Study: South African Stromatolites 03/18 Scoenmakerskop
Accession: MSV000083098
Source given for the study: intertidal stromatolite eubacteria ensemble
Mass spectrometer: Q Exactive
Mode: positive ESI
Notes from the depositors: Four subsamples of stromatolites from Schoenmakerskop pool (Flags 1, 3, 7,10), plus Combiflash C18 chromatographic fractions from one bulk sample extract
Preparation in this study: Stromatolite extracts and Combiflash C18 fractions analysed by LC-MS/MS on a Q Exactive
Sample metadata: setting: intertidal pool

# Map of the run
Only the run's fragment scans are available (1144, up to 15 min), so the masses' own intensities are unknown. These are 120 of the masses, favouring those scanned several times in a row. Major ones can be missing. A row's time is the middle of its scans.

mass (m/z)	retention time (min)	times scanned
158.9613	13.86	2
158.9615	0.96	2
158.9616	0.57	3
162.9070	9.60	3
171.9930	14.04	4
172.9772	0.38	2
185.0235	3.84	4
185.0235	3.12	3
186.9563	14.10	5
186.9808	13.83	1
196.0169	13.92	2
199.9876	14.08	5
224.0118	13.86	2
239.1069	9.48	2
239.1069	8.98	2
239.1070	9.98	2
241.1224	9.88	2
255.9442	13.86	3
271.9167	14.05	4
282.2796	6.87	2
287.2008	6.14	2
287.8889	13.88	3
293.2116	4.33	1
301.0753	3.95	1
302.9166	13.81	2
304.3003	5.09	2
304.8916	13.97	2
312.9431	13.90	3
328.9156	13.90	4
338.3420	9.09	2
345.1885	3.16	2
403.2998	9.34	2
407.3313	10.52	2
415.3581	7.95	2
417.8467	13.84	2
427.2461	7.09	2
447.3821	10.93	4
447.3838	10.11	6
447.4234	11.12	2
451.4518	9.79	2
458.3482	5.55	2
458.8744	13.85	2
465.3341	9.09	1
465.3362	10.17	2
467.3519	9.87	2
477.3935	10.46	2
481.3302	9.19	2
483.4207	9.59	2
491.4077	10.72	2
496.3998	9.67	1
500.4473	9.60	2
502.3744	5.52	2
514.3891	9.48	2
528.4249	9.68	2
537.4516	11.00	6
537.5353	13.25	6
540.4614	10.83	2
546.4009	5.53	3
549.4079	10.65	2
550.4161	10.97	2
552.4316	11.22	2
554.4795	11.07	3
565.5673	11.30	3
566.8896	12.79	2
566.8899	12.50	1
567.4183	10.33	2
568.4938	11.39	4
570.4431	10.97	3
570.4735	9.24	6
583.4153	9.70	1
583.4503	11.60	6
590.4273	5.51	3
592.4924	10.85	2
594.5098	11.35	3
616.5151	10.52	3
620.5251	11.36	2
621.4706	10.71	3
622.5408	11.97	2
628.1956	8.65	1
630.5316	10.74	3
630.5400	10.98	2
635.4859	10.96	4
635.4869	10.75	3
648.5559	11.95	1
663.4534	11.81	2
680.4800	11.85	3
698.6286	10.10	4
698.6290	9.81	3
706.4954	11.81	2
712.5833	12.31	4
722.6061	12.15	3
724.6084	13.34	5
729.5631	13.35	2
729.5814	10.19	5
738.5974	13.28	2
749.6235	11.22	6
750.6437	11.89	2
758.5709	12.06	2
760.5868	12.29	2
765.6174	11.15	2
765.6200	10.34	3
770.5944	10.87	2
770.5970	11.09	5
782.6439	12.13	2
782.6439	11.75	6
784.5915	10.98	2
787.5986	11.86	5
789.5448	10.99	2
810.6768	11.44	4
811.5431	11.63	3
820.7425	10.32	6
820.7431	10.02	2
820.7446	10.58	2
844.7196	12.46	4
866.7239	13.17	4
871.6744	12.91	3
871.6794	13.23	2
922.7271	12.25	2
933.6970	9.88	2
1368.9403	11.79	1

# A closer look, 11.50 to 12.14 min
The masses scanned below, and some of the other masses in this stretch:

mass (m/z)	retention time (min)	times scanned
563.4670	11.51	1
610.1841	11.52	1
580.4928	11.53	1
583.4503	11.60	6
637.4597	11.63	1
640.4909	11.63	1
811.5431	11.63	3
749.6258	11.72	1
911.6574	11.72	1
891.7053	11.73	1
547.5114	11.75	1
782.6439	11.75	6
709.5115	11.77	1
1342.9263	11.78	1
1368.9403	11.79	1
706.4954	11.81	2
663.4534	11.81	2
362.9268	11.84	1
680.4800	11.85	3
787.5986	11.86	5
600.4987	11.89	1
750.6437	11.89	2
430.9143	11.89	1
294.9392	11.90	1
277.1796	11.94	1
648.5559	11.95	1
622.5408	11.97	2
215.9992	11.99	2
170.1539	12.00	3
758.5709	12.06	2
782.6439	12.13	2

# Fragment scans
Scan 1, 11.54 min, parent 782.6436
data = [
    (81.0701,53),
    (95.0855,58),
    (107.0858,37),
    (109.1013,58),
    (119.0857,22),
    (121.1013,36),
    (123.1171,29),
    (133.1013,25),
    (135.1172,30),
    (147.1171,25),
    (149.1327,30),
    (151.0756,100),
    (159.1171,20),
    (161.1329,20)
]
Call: Ion formula probably C53H84NO3+.
Structure candidates for C53H80O3 [M+NH4]+, most likely first:
  CC(C)=CCCC(C)=CCCC(C)=CCCC(C)=CCCC(C)=CCCC(C)=CCCC(C)=CCCC(C)=CC(O)CC(C)=CCC1=CC(=O)C(C)=C(C)C1=O, p=11%
  none of these, p=89%
Annotated peaks:
  161.1329 C12H17+
  159.1171 C12H15+
  151.0756 C9H11O2+
  149.1327 C11H17+
  147.1171 C11H15+
  135.1172 C10H15+
  133.1013 C10H13+
  123.1171 C9H15+
  121.1013 C9H13+
  119.0857 C9H11+
  109.1013 C8H13+
  107.0858 C8H11+
  95.0855 C7H11+
  81.0701 C6H9+

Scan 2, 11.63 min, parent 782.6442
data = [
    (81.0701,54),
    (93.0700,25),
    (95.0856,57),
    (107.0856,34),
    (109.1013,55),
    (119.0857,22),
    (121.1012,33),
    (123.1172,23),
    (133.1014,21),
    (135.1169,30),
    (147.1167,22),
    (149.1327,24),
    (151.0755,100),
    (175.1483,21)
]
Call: Ion formula probably C53H84NO3+.
Structure candidates for C53H80O3 [M+NH4]+, most likely first:
  CC(C)=CCCC(C)=CCCC(C)=CCCC(C)=CCCC(C)=CCCC(C)=CCCC(C)=CCCC(C)=CC(O)CC(C)=CCC1=CC(=O)C(C)=C(C)C1=O, p=11%
  none of these, p=89%
Annotated peaks:
  175.1483 C13H19+
  151.0755 C9H11O2+
  149.1327 C11H17+
  147.1167 C11H15+
  135.1169 C10H15+
  133.1014 C10H13+
  123.1172 C9H15+
  121.1012 C9H13+
  119.0857 C9H11+
  109.1013 C8H13+
  107.0856 C8H11+
  95.0856 C7H11+
  93.0700 C7H9+
  81.0701 C6H9+

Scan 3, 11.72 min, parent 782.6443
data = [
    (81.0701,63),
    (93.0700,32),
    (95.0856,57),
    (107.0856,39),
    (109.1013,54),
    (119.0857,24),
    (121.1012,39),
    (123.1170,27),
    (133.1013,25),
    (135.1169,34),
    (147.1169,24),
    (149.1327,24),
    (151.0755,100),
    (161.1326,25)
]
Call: Ion formula probably C53H84NO3+.
Structure candidates for C53H80O3 [M+NH4]+, most likely first:
  CC(C)=CCCC(C)=CCCC(C)=CCCC(C)=CCCC(C)=CCCC(C)=CCCC(C)=CCCC(C)=CC(O)CC(C)=CCC1=CC(=O)C(C)=C(C)C1=O, p=11%
  none of these, p=89%
Annotated peaks:
  161.1326 C12H17+
  151.0755 C9H11O2+
  149.1327 C11H17+
  147.1169 C11H15+
  135.1169 C10H15+
  133.1013 C10H13+
  123.1170 C9H15+
  121.1012 C9H13+
  119.0857 C9H11+
  109.1013 C8H13+
  107.0856 C8H11+
  95.0856 C7H11+
  93.0700 C7H9+
  81.0701 C6H9+

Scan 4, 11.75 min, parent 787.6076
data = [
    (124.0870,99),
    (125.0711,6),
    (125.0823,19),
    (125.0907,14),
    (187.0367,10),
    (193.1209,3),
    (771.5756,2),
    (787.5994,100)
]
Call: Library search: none. No formula scored well. Fragments with one fitting formula: 125.0823 C5H9N4+, 125.0711 C6H9N2O+, 124.0870 C6H10N3+.

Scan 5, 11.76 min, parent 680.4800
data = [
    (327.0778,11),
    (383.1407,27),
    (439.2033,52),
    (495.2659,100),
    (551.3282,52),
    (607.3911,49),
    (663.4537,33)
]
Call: [M+NH4]+ of C42H63O4P, probably Tris(2,4-di-tert-butylphenyl)phosphate, CC(C)(C)c1ccc(OP(=O)(Oc2ccc(C(C)(C)C)cc2C(C)(C)C)Oc2ccc(C(C)(C)C)cc2C(C)(C)C)c(C(C)(C)C)c1. Class: Organic phosphoric acids and derivatives.
Structure candidates for C42H63O4P [M+NH4]+, most likely first:
  Tris(2,4-di-tert-butylphenyl)phosphate, CC(C)(C)c1ccc(OP(=O)(Oc2ccc(C(C)(C)C)cc2C(C)(C)C)Oc2ccc(C(C)(C)C)cc2C(C)(C)C)c(C(C)(C)C)c1, p=84%
  none of these, p=16%
Annotated peaks:
  663.4537 C42H64O4P+ (loss of NH3)
  607.3911 C38H56O4P+ (loss of C4H11N)
  551.3282 C34H48O4P+
  495.2659 C30H40O4P+
  439.2033 C26H32O4P+
  383.1407 C22H24O4P+
  327.0778 C18H16O4P+

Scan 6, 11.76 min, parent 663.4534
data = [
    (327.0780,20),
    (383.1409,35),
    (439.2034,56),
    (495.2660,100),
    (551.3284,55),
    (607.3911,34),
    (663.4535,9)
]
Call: Elutes with scan 5, and together they fit one molecule, C42H63O4P, as [M+NH4]+ there and [M+H]+ here. [M+H]+, C42H63O4P, CC(C)(C)c1ccc(OP(=O)(Oc2ccc(C(C)(C)C)cc2C(C)(C)C)Oc2ccc(C(C)(C)C)cc2C(C)(C)C)c(C(C)(C)C)c1, Tris(2,4-di-tert-butylphenyl)phosphate [level 2].
Annotated peaks:
  663.4535 precursor
  607.3911 C38H56O4P+ (loss of C4H8)
  551.3284 C34H48O4P+
  495.2660 C30H40O4P+
  439.2034 C26H32O4P+
  383.1409 C22H24O4P+

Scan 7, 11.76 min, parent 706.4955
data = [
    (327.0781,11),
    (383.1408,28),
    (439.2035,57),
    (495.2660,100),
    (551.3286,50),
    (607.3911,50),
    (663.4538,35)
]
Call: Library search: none. Tentative formulas, best first: C46H64N3O3+ 0.09.

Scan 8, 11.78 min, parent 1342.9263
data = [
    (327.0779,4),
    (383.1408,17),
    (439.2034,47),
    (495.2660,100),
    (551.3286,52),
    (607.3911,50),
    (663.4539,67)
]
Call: Appears at about the same time as scan 5, and together they fit one molecule, C42H63O4P, as [M+NH4]+ there and [2M+NH4]+ here. So this ion is probably C84H130NO8P2+.

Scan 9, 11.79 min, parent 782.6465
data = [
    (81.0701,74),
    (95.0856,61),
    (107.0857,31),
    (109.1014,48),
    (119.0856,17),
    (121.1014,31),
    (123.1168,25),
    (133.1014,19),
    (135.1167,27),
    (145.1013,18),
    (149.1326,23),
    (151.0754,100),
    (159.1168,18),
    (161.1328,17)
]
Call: Ion formula probably C53H84NO3+.
Structure candidates for C53H80O3 [M+NH4]+, most likely first:
  CC(C)=CCCC(C)=CCCC(C)=CCCC(C)=CCCC(C)=CCCC(C)=CCCC(C)=CCCC(C)=CC(O)CC(C)=CCC1=CC(=O)C(C)=C(C)C1=O, p=10%
  none of these, p=90%
Annotated peaks:
  161.1328 C12H17+
  159.1168 C12H15+
  151.0754 C9H11O2+
  149.1326 C11H17+
  145.1013 C11H13+
  135.1167 C10H15+
  133.1014 C10H13+
  123.1168 C9H15+
  121.1014 C9H13+
  119.0856 C9H11+
  109.1014 C8H13+
  107.0857 C8H11+
  95.0856 C7H11+
  81.0701 C6H9+

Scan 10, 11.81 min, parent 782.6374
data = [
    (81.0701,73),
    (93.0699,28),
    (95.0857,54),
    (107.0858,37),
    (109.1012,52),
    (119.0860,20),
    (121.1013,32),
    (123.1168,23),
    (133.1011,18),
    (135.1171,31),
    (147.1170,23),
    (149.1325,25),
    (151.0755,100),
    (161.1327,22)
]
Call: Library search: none. No formula scored well. Fragments with one fitting formula: 161.1327 C12H17+, 149.1325 C11H17+, 147.1170 C11H15+, 135.1171 C10H15+, 133.1011 C10H13+, 123.1168 C9H15+, 121.1013 C9H13+, 119.0860 C9H11+, 109.1012 C8H13+, 107.0858 C8H11+, 95.0857 C7H11+, 93.0699 C7H9+, 81.0701 C6H9+.

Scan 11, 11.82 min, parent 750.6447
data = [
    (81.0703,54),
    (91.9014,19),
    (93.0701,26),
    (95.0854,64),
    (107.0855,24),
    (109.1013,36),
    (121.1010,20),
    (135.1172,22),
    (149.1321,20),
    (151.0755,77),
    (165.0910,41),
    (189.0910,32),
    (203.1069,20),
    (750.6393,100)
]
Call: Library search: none. Tentative formulas, best first: C42H88NO9+ 0.24. Fragments with one fitting formula: 149.1321 C11H17+, 135.1172 C10H15+, 121.1010 C9H13+, 109.1013 C8H13+, 107.0855 C8H11+, 95.0854 C7H11+, 93.0701 C7H9+, 81.0703 C6H9+.

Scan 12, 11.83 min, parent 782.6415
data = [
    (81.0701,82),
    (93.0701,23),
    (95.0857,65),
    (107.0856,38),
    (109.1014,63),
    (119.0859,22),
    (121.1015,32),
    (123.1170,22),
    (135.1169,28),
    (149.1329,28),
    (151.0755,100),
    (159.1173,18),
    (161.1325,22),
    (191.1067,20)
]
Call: Ion formula probably C53H84NO3+.
Structure candidates for C53H80O3 [M+NH4]+, most likely first:
  CC(C)=CCCC(C)=CCCC(C)=CCCC(C)=CCCC(C)=CCCC(C)=CCCC(C)=CCCC(C)=CC(O)CC(C)=CCC1=CC(=O)C(C)=C(C)C1=O, p=10%
  none of these, p=90%
Annotated peaks:
  191.1067 C12H15O2+
  161.1325 C12H17+
  159.1173 C12H15+
  151.0755 C9H11O2+
  149.1329 C11H17+
  135.1169 C10H15+
  123.1170 C9H15+
  121.1015 C9H13+
  119.0859 C9H11+
  109.1014 C8H13+
  107.0856 C8H11+
  95.0857 C7H11+
  93.0701 C7H9+
  81.0701 C6H9+

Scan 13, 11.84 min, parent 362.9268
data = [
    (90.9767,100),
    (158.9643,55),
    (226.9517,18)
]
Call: Reads as salt cluster ion.

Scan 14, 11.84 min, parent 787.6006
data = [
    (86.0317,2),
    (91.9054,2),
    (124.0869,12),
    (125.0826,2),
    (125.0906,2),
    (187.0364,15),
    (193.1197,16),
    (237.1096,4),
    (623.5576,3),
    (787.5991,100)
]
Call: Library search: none. No formula scored well. Fragments with one fitting formula: 125.0826 C5H9N4+, 124.0869 C6H10N3+.

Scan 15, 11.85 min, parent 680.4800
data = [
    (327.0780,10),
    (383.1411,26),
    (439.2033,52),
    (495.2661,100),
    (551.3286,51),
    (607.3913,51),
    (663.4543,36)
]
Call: [M+NH4]+ of C42H63O4P, probably Tris(2,4-di-tert-butylphenyl)phosphate, CC(C)(C)c1ccc(OP(=O)(Oc2ccc(C(C)(C)C)cc2C(C)(C)C)Oc2ccc(C(C)(C)C)cc2C(C)(C)C)c(C(C)(C)C)c1.
Structure candidates for C42H63O4P [M+NH4]+, most likely first:
  Tris(2,4-di-tert-butylphenyl)phosphate, CC(C)(C)c1ccc(OP(=O)(Oc2ccc(C(C)(C)C)cc2C(C)(C)C)Oc2ccc(C(C)(C)C)cc2C(C)(C)C)c(C(C)(C)C)c1, p=84%
  none of these, p=16%
Annotated peaks:
  663.4543 C42H64O4P+ (loss of NH3)
  607.3913 C38H56O4P+ (loss of C4H11N)
  551.3286 C34H48O4P+
  495.2661 C30H40O4P+
  439.2033 C26H32O4P+
  383.1411 C22H24O4P+
  327.0780 C18H16O4P+

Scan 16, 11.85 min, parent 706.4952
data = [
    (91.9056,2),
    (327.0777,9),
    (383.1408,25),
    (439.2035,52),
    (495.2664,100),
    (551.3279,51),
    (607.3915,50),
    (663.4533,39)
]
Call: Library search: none. Tentative formulas, best first: C46H64N3O3+ 0.31.

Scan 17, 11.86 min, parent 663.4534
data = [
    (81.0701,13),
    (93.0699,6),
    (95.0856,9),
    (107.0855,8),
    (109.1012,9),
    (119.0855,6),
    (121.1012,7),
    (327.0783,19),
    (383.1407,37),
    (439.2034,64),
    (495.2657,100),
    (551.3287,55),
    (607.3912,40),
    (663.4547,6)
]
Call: Elutes with scan 5, and together they fit one molecule, C42H63O4P, as [M+NH4]+ there and [M+H]+ here. [M+H]+ of C42H63O4P, probably Tris(2,4-di-tert-butylphenyl)phosphate, CC(C)(C)c1ccc(OP(=O)(Oc2ccc(C(C)(C)C)cc2C(C)(C)C)Oc2ccc(C(C)(C)C)cc2C(C)(C)C)c(C(C)(C)C)c1.
Structure candidates for C42H63O4P [M+H]+, most likely first:
  Tris(2,4-di-tert-butylphenyl)phosphate, CC(C)(C)c1ccc(OP(=O)(Oc2ccc(C(C)(C)C)cc2C(C)(C)C)Oc2ccc(C(C)(C)C)cc2C(C)(C)C)c(C(C)(C)C)c1, p=74%
  tris(3,5-ditert-butylphenyl) phosphate, CC(C)(C)c1cc(OP(=O)(Oc2cc(C(C)(C)C)cc(C(C)(C)C)c2)Oc2cc(C(C)(C)C)cc(C(C)(C)C)c2)cc(C(C)(C)C)c1, p=4%
  none of these, p=22%
Annotated peaks:
  663.4547 precursor
  607.3912 C38H56O4P+ (loss of C4H8)
  551.3287 C34H48O4P+
  495.2657 C30H40O4P+
  439.2034 C26H32O4P+
  383.1407 C22H24O4P+
  327.0783 C18H16O4P+
  121.1012 C9H13+
  119.0855 C9H11+
  109.1012 C8H13+
  107.0855 C8H11+
  95.0856 C7H11+
  93.0699 C7H9+
  81.0701 C6H9+

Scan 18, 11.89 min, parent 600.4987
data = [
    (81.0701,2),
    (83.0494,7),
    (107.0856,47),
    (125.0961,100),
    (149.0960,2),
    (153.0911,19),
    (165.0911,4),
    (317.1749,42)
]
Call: Ion formula probably C38H66NO4+.
Annotated peaks:
  317.1749 C19H25O4+
  153.0911 C9H13O2+
  125.0961 C8H13O+
  107.0856 C8H11+
  83.0494 C5H7O+

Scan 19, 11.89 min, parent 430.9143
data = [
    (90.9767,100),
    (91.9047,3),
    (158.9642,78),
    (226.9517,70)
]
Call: Reads as salt cluster ion.

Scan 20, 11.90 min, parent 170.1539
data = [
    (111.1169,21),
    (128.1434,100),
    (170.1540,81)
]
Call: Likely formula C10H19NO ([M+H]+, ion C10H20NO+).
Annotated peaks:
  170.1540 precursor
  128.1434 C8H18N+ (loss of C2H2O)
  111.1169 C8H15+ (loss of C2H5NO)

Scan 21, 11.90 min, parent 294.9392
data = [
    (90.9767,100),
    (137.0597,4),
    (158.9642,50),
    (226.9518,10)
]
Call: Reads as salt cluster ion.

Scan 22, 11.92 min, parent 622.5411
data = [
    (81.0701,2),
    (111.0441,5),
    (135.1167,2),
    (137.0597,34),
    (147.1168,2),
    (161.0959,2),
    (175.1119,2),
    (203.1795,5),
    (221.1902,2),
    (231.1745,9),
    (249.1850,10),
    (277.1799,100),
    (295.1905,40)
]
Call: Level 4: C38H68O5 | [M+NH4]+.
Annotated peaks:
  295.1905 C17H27O4+
  277.1799 C17H25O3+
  249.1850 C16H25O2+
  231.1745 C16H23O+
  203.1795 C15H23+
  137.0597 C8H9O2+
  111.0441 C6H7O2+

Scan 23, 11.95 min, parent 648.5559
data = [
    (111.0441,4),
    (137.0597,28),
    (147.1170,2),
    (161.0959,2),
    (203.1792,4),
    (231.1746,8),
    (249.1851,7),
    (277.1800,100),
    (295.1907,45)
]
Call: Ion formula probably C40H74NO5+. This ion alone may not settle the call.
Annotated peaks:
  295.1907 C17H27O4+
  277.1800 C17H25O3+
  249.1851 C16H25O2+
  231.1746 C16H23O+
  203.1792 C15H23+
  137.0597 C8H9O2+
  111.0441 C6H7O2+

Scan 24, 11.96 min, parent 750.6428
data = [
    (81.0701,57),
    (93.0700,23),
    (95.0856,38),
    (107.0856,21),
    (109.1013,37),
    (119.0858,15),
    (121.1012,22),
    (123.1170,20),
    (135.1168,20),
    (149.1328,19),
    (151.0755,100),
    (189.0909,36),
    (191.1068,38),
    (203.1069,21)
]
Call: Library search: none. No formula scored well. Fragments with one fitting formula: 149.1328 C11H17+, 135.1168 C10H15+, 123.1170 C9H15+, 121.1012 C9H13+, 119.0858 C9H11+, 109.1013 C8H13+, 107.0856 C8H11+, 95.0856 C7H11+, 93.0700 C7H9+, 81.0701 C6H9+.

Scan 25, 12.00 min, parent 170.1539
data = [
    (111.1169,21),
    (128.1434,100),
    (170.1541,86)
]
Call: Likely formula C10H19NO ([M+H]+, ion C10H20NO+).
Annotated peaks:
  170.1541 precursor
  128.1434 C8H18N+ (loss of C2H2O)
  111.1169 C8H15+ (loss of C2H5NO)

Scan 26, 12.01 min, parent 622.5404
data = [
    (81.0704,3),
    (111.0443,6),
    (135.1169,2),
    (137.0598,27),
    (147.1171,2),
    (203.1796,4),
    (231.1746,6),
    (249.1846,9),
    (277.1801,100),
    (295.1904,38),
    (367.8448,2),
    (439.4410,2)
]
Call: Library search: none. Tentative formulas, best first: C38H72NO5+ 0.89. The first would be C38H68O5 as [M+NH4]+. If C38H72NO5+: assigned product ions: 295.1904 C17H27O4+, 277.1801 C17H25O3+, 249.1846 C16H25O2+, 231.1746 C16H23O+, 203.1796 C15H23+, 137.0598 C8H9O2+, 111.0443 C6H7O2+.

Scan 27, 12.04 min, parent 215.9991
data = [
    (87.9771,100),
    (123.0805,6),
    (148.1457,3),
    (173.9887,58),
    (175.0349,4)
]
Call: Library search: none. No formula scored well. Mass differences fit C2H2O to 173.9887.

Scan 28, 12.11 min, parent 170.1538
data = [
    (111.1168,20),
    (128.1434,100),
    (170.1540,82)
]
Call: Likely formula C10H19NO ([M+H]+, ion C10H20NO+).
Annotated peaks:
  170.1540 precursor
  128.1434 C8H18N+ (loss of C2H2O)
  111.1168 C8H15+ (loss of C2H5NO)

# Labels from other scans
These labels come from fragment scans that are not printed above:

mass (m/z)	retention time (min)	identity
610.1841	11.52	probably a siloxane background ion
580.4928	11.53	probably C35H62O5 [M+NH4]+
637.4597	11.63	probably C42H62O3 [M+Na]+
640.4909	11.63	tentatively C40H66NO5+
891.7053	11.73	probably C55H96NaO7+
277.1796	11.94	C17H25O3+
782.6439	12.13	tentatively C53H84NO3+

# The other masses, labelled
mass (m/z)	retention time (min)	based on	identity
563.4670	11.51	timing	probably [M+H]+ of the molecule that gives 580.4928 (C35H62O5)
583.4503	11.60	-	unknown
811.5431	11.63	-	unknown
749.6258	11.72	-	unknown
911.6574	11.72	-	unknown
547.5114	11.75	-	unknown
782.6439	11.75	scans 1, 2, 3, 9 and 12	tentatively C53H84NO3+
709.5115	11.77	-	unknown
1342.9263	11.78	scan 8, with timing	probably [2M+NH4]+ of the molecule that gives 663.4534 (putatively Tris(2,4-di-tert-butylphenyl)phosphate), usually a lab contaminant
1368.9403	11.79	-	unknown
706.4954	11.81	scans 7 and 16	unknown
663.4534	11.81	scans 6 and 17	putatively Tris(2,4-di-tert-butylphenyl)phosphate, C42H63O4P [M+H]+, usually a lab contaminant
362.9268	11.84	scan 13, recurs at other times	probably a salt cluster ion (perhaps background, or a peak's tail)
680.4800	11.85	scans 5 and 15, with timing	probably [M+NH4]+ of the molecule that gives 663.4534 (putatively Tris(2,4-di-tert-butylphenyl)phosphate), usually a lab contaminant
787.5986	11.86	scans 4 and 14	unknown
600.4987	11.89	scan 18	tentatively C38H66NO4+
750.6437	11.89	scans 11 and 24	unknown
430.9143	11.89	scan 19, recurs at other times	probably a salt cluster ion (perhaps background, or a peak's tail)
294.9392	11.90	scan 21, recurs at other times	probably a salt cluster ion (perhaps background, or a peak's tail)
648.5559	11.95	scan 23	tentatively C40H74NO5+
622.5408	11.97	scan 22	probably C38H68O5 [M+NH4]+
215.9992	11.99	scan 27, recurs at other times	unknown (perhaps background, or a peak's tail)
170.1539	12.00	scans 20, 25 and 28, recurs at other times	probably C10H19NO [M+H]+ (perhaps background, or a peak's tail)
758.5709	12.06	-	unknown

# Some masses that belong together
- At 11.53 min, 2 masses probably come from one molecule, C35H62O5: 580.4928 [M+NH4]+ and 563.4670 [M+H]+.
- At 11.81 min, 3 masses probably come from one molecule, putatively Tris(2,4-di-tert-butylphenyl)phosphate (C42H63O4P), usually a lab contaminant: 663.4534 [M+H]+, 680.4800 [M+NH4]+ and 1342.9263 [2M+NH4]+.